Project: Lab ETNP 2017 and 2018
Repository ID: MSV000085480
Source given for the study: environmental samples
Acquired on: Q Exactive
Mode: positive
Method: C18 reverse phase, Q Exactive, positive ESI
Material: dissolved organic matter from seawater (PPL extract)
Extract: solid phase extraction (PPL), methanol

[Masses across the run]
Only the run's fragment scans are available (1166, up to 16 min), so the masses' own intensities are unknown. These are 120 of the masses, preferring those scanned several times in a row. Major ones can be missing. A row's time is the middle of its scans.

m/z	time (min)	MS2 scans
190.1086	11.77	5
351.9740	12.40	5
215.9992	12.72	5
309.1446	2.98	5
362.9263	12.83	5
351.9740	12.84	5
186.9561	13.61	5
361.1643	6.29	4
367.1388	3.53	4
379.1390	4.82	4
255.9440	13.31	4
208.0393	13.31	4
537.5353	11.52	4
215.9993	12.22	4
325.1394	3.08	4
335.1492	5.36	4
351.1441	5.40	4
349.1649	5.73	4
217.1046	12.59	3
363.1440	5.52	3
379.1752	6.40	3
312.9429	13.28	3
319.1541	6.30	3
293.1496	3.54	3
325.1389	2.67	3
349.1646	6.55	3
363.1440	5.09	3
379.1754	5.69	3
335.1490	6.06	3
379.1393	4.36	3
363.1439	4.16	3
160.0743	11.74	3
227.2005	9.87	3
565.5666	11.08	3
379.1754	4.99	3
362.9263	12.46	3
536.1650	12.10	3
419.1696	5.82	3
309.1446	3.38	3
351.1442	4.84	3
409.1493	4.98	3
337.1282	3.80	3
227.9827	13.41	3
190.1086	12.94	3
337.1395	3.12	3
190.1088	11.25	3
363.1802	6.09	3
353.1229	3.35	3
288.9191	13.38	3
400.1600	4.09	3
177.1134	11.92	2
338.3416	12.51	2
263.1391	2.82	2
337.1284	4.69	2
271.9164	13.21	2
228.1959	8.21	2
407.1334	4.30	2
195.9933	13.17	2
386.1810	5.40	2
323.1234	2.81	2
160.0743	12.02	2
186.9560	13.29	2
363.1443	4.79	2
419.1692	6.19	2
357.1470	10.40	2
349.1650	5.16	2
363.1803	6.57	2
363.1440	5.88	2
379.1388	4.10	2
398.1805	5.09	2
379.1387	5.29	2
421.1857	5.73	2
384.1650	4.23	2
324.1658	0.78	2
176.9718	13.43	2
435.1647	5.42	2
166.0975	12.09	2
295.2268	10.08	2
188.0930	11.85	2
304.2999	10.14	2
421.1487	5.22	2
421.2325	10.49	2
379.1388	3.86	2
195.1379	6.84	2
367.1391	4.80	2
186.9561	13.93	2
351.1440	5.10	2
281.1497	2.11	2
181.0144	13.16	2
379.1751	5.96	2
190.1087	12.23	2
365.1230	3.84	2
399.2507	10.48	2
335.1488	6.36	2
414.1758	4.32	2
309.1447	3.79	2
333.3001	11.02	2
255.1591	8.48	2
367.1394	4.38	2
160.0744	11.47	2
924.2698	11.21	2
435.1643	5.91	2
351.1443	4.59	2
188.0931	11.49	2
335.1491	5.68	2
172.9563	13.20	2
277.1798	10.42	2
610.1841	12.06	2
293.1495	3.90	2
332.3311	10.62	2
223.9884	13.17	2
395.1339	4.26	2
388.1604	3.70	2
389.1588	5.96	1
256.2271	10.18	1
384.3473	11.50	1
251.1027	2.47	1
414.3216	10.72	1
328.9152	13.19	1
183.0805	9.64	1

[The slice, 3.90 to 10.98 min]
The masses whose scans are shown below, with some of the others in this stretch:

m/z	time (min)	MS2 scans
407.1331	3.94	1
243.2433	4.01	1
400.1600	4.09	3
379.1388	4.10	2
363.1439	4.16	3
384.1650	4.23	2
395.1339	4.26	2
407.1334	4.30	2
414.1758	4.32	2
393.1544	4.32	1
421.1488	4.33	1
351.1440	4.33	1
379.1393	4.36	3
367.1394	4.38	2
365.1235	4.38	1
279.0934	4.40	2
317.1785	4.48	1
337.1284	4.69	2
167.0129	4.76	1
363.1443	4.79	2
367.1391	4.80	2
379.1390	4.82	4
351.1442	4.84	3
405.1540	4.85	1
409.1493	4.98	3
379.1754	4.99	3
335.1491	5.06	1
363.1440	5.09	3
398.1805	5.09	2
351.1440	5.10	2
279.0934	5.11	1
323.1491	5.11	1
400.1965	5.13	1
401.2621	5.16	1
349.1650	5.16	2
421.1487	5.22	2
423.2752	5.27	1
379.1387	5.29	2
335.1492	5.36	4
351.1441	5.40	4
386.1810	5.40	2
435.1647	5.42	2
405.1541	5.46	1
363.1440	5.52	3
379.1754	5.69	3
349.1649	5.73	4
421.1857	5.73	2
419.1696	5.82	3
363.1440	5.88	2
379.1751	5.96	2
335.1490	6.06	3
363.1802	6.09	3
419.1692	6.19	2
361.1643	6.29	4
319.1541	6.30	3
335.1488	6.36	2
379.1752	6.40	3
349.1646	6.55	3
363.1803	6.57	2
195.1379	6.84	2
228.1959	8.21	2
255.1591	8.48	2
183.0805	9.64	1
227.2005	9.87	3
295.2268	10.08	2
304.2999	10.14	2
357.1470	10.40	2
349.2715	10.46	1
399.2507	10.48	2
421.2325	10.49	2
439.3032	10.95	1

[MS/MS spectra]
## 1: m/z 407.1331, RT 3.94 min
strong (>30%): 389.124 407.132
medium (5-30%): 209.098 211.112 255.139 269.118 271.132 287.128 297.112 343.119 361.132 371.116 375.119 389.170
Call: Composition C20H23O9+; not identified further. (p = 0.97).
Annotated peaks:
- 407.132 C20H23O9+ precursor
- 389.124 C20H21O8+ (H2O lost)
- 297.112 C18H17O4+ (C2H6O5 lost)
- 287.128 C17H19O4+ (C3H4O5 lost)
- 269.118 C17H17O3+ (C3H6O6 lost)
- 255.139 C17H19O2+ (C3H4O7 lost)
- 211.112 C15H15O+ (C5H8O8 lost)

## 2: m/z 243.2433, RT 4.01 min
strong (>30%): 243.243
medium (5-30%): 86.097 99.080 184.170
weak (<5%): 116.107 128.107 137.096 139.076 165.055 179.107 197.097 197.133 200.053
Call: Composition C14H31N2O+; not identified further. (p = 0.99).
Possible structures for C14H31N2O [M]+ (probability):
- 0.12 CCCCCC(=O)NCCCCC[N+](C)(C)C (in silico)
- 0.88 none of these
Annotated peaks:
- 243.243 C14H31N2O+ precursor
- 184.170 C11H22NO+ (C3H9N lost)
- 128.107 C7H14NO+ (C7H17N lost)
- 116.107 C6H14NO+ (C8H17N lost)
- 99.080 C6H11O+ (C8H20N2 lost)
- 86.097 C5H12N+ (C9H19NO lost)

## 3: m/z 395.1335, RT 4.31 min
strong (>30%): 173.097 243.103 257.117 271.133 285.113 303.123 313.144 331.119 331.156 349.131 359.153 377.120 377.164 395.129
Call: Ion C19H23O9+, likely [M+H]+ of C19H22O9; structure open. (p = 0.87).
Annotated peaks:
- 331.119 C18H19O6+ (CH2O2 + H2O lost)
- 303.123 C17H19O5+ (C2H4O4 lost)
- 285.113 C17H17O4+ (C2H6O5 lost)
- 271.133 C17H19O3+ (C2H4O6 lost)
- 257.117 C16H17O3+ (C3H6O6 lost)
- 243.103 C15H15O3+ (C4H8O6 lost)
- 173.097 C12H13O+

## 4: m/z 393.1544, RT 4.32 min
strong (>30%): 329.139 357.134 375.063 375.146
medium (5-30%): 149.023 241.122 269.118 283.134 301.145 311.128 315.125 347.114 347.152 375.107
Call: Losses from the precursor: 2 H2O to 357.134, CH2O2 + H2O to 329.139. No confident formula. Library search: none.

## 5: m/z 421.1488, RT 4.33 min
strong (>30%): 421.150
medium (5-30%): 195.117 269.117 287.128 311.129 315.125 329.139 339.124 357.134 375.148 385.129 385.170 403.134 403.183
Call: Ion C21H25O9+, likely [M+H]+ of C21H24O9; structure open. (p = 0.84).
Annotated peaks:
- 421.150 C21H25O9+ precursor
- 385.129 C21H21O7+ (2 H2O lost)
- 357.134 C20H21O6+ (CH2O2 + H2O lost)
- 339.124 C20H19O5+
- 329.139 C19H21O5+ (C2H4O4 lost)
- 287.128 C17H19O4+ (C4H6O5 lost)
- 269.117 C17H17O3+ (C4H8O6 lost)
- 195.117 C15H15+

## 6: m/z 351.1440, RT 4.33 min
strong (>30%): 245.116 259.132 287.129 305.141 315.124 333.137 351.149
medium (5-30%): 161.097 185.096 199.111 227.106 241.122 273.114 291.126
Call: Losses from the precursor: 2 H2O to 315.124, CH2O2 + H2O to 287.129. No confident formula. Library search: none.

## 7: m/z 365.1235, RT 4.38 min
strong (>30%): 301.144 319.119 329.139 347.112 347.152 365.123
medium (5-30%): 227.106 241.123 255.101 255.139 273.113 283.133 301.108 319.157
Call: Ion formula probably C18H21O8+. (p = 0.85).
Annotated peaks:
- 365.123 C18H21O8+ precursor
- 347.112 C18H19O7+ (H2O lost)
- 319.119 C17H19O6+ (CH2O2 lost)
- 301.108 C17H17O5+ (CH2O2 + H2O lost)
- 273.113 C16H17O4+ (C2H4O4 lost)
- 255.101 C16H15O3+ (C2H6O5 lost)
- 241.123 C16H17O2+ (C2H4O6 lost)
- 227.106 C15H15O2+ (C3H6O6 lost)

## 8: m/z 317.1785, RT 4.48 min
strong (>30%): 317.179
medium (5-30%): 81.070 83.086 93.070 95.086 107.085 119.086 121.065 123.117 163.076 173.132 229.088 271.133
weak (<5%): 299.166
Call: Fragments with one fitting formula: 173.132 C13H17+, 123.117 C9H15+, 119.086 C9H11+, 107.085 C8H11+, 95.086 C7H11+, 93.070 C7H9+, 83.086 C6H11+, 81.070 C6H9+. Candidate ion formulas, none certain: C16H29O4S+, score 0.26. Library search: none.

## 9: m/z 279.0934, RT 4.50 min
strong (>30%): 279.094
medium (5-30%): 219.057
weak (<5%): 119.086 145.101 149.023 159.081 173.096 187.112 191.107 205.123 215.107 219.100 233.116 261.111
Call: Ion formula probably C18H16OP+. A better scan would help confirm this.

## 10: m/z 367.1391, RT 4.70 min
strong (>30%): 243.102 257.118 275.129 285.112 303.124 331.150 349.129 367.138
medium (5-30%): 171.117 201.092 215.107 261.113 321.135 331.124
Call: Ion C18H23O8+, likely [M+H]+ of C18H22O8; structure open. (p = 0.89).
Annotated peaks:
- 367.138 C18H23O8+ precursor
- 349.129 C18H21O7+ (H2O lost)
- 303.124 C17H19O5+ (CH2O2 + H2O lost)
- 285.112 C17H17O4+
- 275.129 C16H19O4+ (C2H4O4 lost)
- 257.118 C16H17O3+ (C2H6O5 lost)
- 243.102 C15H15O3+ (C3H8O5 lost)
- 215.107 C14H15O2+ (C4H8O6 lost)
- 201.092 C13H13O2+ (C5H10O6 lost)
- 171.117 C13H15+ (C5H8O8 lost)

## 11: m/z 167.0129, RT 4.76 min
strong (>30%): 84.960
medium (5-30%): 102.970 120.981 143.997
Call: Reads as inorganic or metal-containing ion. (p = 0.80)

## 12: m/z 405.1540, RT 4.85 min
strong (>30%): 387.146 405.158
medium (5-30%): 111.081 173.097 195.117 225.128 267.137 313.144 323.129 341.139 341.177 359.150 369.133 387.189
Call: Likely calcium adduct ion: CaC15H29N2O8+. (p = 0.69)

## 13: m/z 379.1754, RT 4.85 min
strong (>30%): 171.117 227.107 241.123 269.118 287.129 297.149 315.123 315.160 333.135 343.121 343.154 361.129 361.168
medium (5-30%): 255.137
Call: Losses from the precursor: 2 H2O to 343.154, C2H6O to 333.135, CH2O2 + H2O to 315.160. Fragments with one fitting formula: 171.117 C13H15+. No confident formula. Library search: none.

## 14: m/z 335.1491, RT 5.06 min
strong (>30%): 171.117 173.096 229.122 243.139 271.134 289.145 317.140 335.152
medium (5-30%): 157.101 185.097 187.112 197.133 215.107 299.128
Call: Losses from the precursor: 2 H2O to 299.128, CH2O2 + H2O to 271.134, C6H10O5 to 173.096. Fragments with one fitting formula: 171.117 C13H15+, 157.101 C12H13+. No confident formula. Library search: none.

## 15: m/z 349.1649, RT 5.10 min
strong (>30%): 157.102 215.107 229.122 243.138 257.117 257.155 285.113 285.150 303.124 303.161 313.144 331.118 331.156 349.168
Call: Ion C19H25O6+, likely [M+H]+ of C19H24O6; structure open. (p = 0.90).
Annotated peaks:
- 349.168 C19H25O6+ precursor
- 313.144 C19H21O4+ (2 H2O lost)
- 303.124 C17H19O5+ (C2H6O lost)
- 285.113 C17H17O4+
- 257.155 C17H21O2+ (C2H4O4 lost)
- 257.117 C16H17O3+ (C3H8O3 lost)
- 243.138 C16H19O2+ (C3H6O4 lost)
- 229.122 C15H17O2+ (C4H8O4 lost)
- 215.107 C14H15O2+ (C5H10O4 lost)
- 157.102 C12H13+ (C7H12O6 lost)

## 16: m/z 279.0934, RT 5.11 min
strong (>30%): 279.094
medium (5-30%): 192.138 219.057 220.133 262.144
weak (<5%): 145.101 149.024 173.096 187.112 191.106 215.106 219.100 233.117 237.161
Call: Ion formula probably C18H16OP+. A better scan would help confirm this.

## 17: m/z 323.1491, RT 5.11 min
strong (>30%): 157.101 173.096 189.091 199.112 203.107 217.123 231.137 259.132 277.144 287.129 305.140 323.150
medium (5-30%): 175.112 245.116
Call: Ion C17H23O6+, likely [M+H]+ of C17H22O6; structure open. (p = 0.85).
Possible structures for C17H22O6 [M+H]+ (probability):
- 0.06 CC1CCC23C4C(=O)OC2(OC2OC(=O)C4C2(C)C3(C)C)C1O
- 0.04 Cochliospicin A, CCC1(C)C(=O)C2=C(C(=O)C13CC(O)C(=O)O3)C(C)C(C)OC2
- 0.90 none of these
Annotated peaks:
- 323.150 C17H23O6+ precursor
- 287.129 C17H19O4+ (2 H2O lost)
- 277.144 C16H21O4+ (CH2O2 lost)
- 259.132 C16H19O3+ (CH2O2 + H2O lost)
- 245.116 C15H17O3+ (C2H6O3 lost)
- 217.123 C14H17O2+ (C3H6O4 lost)
- 203.107 C13H15O2+ (C4H8O4 lost)
- 199.112 C14H15O+ (C3H8O5 lost)
- 189.091 C12H13O2+ (C5H10O4 lost)
- 175.112 C12H15O+ (C5H8O5 lost)
- 173.096 C12H13O+ (C5H10O5 lost)
- 157.101 C12H13+ (C5H10O6 lost)

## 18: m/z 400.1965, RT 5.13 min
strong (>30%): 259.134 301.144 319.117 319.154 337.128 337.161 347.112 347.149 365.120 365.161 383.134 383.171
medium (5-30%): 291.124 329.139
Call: Ion C19H30NO8+, likely [M+NH4]+ of C19H26O8; structure open. (p = 0.97).
Annotated peaks:
- 383.171 C19H27O8+ (NH3 lost)
- 347.149 C19H23O6+ (2 H2O + NH3 lost)
- 337.128 C17H21O7+
- 329.139 C19H21O5+
- 319.154 C18H23O5+
- 319.117 C17H19O6+
- 301.144 C18H21O4+
- 259.134 C16H19O3+

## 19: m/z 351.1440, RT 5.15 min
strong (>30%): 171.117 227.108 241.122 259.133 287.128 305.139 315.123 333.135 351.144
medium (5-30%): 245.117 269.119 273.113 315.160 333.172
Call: Ion C18H23O7+, likely [M+H]+ of C18H22O7; structure open. (p = 0.88).
Annotated peaks:
- 351.144 C18H23O7+ precursor
- 315.123 C18H19O5+ (2 H2O lost)
- 305.139 C17H21O5+ (CH2O2 lost)
- 287.128 C17H19O4+ (CH2O2 + H2O lost)
- 273.113 C16H17O4+ (C2H6O3 lost)
- 259.133 C16H19O3+ (C2H4O4 lost)
- 245.117 C15H17O3+ (C3H6O4 lost)
- 241.122 C16H17O2+ (C2H6O5 lost)
- 171.117 C13H15+ (C5H8O7 lost)

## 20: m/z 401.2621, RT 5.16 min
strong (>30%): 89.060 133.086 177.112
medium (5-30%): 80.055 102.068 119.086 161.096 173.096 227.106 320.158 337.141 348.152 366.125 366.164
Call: Fragments with one fitting formula: 133.086 C6H13O3+, 119.086 C9H11+, 89.060 C4H9O2+. No confident formula. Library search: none.

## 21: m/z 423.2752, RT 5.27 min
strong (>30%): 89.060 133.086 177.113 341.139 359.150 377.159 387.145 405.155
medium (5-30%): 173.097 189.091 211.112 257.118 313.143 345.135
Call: Fragments with one fitting formula: 133.086 C6H13O3+, 89.060 C4H9O2+. No confident formula. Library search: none.

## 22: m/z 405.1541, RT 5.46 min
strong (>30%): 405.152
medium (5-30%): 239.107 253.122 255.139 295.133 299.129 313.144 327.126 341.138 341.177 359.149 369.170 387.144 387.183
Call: Composition C21H25O8+; not identified further. (p = 0.94).
Annotated peaks:
- 405.152 C21H25O8+ precursor
- 387.144 C21H23O7+ (H2O lost)
- 359.149 C20H23O6+ (CH2O2 lost)
- 341.138 C20H21O5+ (CH2O2 + H2O lost)
- 313.144 C19H21O4+ (C2H4O4 lost)
- 295.133 C19H19O3+ (C2H6O5 lost)
- 253.122 C17H17O2+ (C4H8O6 lost)
- 239.107 C16H15O2+ (C5H10O6 lost)

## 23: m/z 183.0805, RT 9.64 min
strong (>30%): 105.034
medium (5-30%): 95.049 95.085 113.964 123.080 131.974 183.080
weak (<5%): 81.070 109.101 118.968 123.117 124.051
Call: Benzophenone, O=C(c1ccccc1)c1ccccc1; C13H10O, [M+H]+. No standard was run. (p = 0.93). Likely class: Benzene and substituted derivatives.
Possible structures for C13H10O [M+H]+ (probability):
- 0.93 Benzophenone, O=C(c1ccccc1)c1ccccc1
- 0.07 none of these
Annotated peaks:
- 183.080 C13H11O+ precursor
- 105.034 C7H5O+ benzoyl
- 95.049 C6H7O+ (C7H4 lost)

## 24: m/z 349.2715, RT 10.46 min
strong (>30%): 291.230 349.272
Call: Composition C20H38NaO3+; not identified further. (p = 0.93).
Annotated peaks:
- 349.272 C20H38NaO3+ precursor
- 291.230 C17H32NaO2+ (C3H6O lost)

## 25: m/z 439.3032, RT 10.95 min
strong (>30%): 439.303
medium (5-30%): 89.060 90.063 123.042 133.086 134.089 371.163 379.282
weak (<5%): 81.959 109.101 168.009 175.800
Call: Ion C23H44NaO6+, likely [M+Na]+ of C23H44O6; structure open. (p = 0.96).
Annotated peaks:
- 439.303 C23H44NaO6+ precursor
- 379.282 C21H40NaO4+ (C2H4O2 lost)
- 123.042 C5H8NaO2+
- 109.101 C8H13+

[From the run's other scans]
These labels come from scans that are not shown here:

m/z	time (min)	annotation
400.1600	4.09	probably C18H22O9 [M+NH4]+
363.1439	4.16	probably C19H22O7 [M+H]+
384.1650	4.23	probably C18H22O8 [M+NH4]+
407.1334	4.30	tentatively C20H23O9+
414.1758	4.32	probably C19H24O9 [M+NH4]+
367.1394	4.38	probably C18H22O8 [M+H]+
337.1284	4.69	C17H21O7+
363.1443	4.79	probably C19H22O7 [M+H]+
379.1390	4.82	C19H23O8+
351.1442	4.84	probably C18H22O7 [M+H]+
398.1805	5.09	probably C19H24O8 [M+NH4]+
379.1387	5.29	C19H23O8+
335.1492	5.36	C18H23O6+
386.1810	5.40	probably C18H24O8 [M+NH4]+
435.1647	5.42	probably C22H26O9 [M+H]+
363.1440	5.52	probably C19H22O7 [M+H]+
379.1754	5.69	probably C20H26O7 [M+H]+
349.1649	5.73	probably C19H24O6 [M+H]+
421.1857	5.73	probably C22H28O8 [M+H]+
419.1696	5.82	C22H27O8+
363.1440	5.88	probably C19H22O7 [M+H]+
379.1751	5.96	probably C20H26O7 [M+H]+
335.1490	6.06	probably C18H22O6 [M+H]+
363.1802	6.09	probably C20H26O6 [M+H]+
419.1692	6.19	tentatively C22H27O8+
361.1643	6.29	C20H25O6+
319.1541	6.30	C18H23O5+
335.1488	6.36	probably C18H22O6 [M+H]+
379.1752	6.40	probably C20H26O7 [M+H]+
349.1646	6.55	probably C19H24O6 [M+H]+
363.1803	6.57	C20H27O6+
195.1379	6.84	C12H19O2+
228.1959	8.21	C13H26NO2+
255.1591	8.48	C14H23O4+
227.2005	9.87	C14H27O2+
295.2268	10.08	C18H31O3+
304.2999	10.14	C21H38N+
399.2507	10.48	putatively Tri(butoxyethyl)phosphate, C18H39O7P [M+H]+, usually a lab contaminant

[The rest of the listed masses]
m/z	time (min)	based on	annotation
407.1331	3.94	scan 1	C20H23O9+
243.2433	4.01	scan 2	C14H31N2O+
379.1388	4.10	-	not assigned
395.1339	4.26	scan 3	probably C19H22O9 [M+H]+
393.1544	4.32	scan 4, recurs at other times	not assigned (perhaps background, or a peak's tail)
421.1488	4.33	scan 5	probably C21H24O9 [M+H]+
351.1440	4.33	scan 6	not assigned
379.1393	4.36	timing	probably [M+H-H2O]+ of the molecule that gives 414.1758 (C19H24O9)
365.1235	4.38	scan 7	tentatively C18H21O8+
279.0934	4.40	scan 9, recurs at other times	tentatively C18H16OP+ (perhaps background, or a peak's tail)
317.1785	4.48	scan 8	not assigned
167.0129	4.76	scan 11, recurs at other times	probably an inorganic or metal-containing ion (perhaps background, or a peak's tail)
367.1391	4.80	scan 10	probably C18H22O8 [M+H]+
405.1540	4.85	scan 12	probably a calcium adduct ion
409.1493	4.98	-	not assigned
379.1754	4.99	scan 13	not assigned
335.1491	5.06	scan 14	not assigned
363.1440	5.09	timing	probably [M+H-H2O]+ of the molecule that gives 398.1805 (C19H24O8)
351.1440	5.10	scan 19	probably C18H22O7 [M+H]+
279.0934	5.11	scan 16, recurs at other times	tentatively C18H16OP+ (perhaps background, or a peak's tail)
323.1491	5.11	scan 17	probably C17H22O6 [M+H]+
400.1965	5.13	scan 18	probably C19H26O8 [M+NH4]+
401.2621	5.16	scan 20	not assigned
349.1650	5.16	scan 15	probably C19H24O6 [M+H]+
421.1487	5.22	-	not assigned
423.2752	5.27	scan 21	not assigned
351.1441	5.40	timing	probably [M+H-H2O]+ of the molecule that gives 386.1810 (C18H24O8)
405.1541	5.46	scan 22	C21H25O8+
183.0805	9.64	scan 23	Benzophenone, C13H10O [M+H]+, usually a lab contaminant
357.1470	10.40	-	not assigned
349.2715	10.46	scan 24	C20H38NaO3+
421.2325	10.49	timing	probably [M+Na]+ of the molecule that gives 399.2507 (putatively Tri(butoxyethyl)phosphate), usually a lab contaminant
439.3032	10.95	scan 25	probably C23H44O6 [M+Na]+

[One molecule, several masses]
- At 4.32 min, 2 masses probably come from one molecule, C19H24O9: 414.1758 [M+NH4]+ and 379.1393 [M+H-H2O]+.
- At 5.09 min, 2 masses probably come from one molecule, C19H24O8: 398.1805 [M+NH4]+ and 363.1440 [M+H-H2O]+.
- At 5.40 min, 2 masses probably come from one molecule, C18H24O8: 386.1810 [M+NH4]+ and 351.1441 [M+H-H2O]+.
- At 10.48 min, 2 masses probably come from one molecule, putatively Tri(butoxyethyl)phosphate (C18H39O7P), usually a lab contaminant: 399.2507 [M+H]+ and 421.2325 [M+Na]+.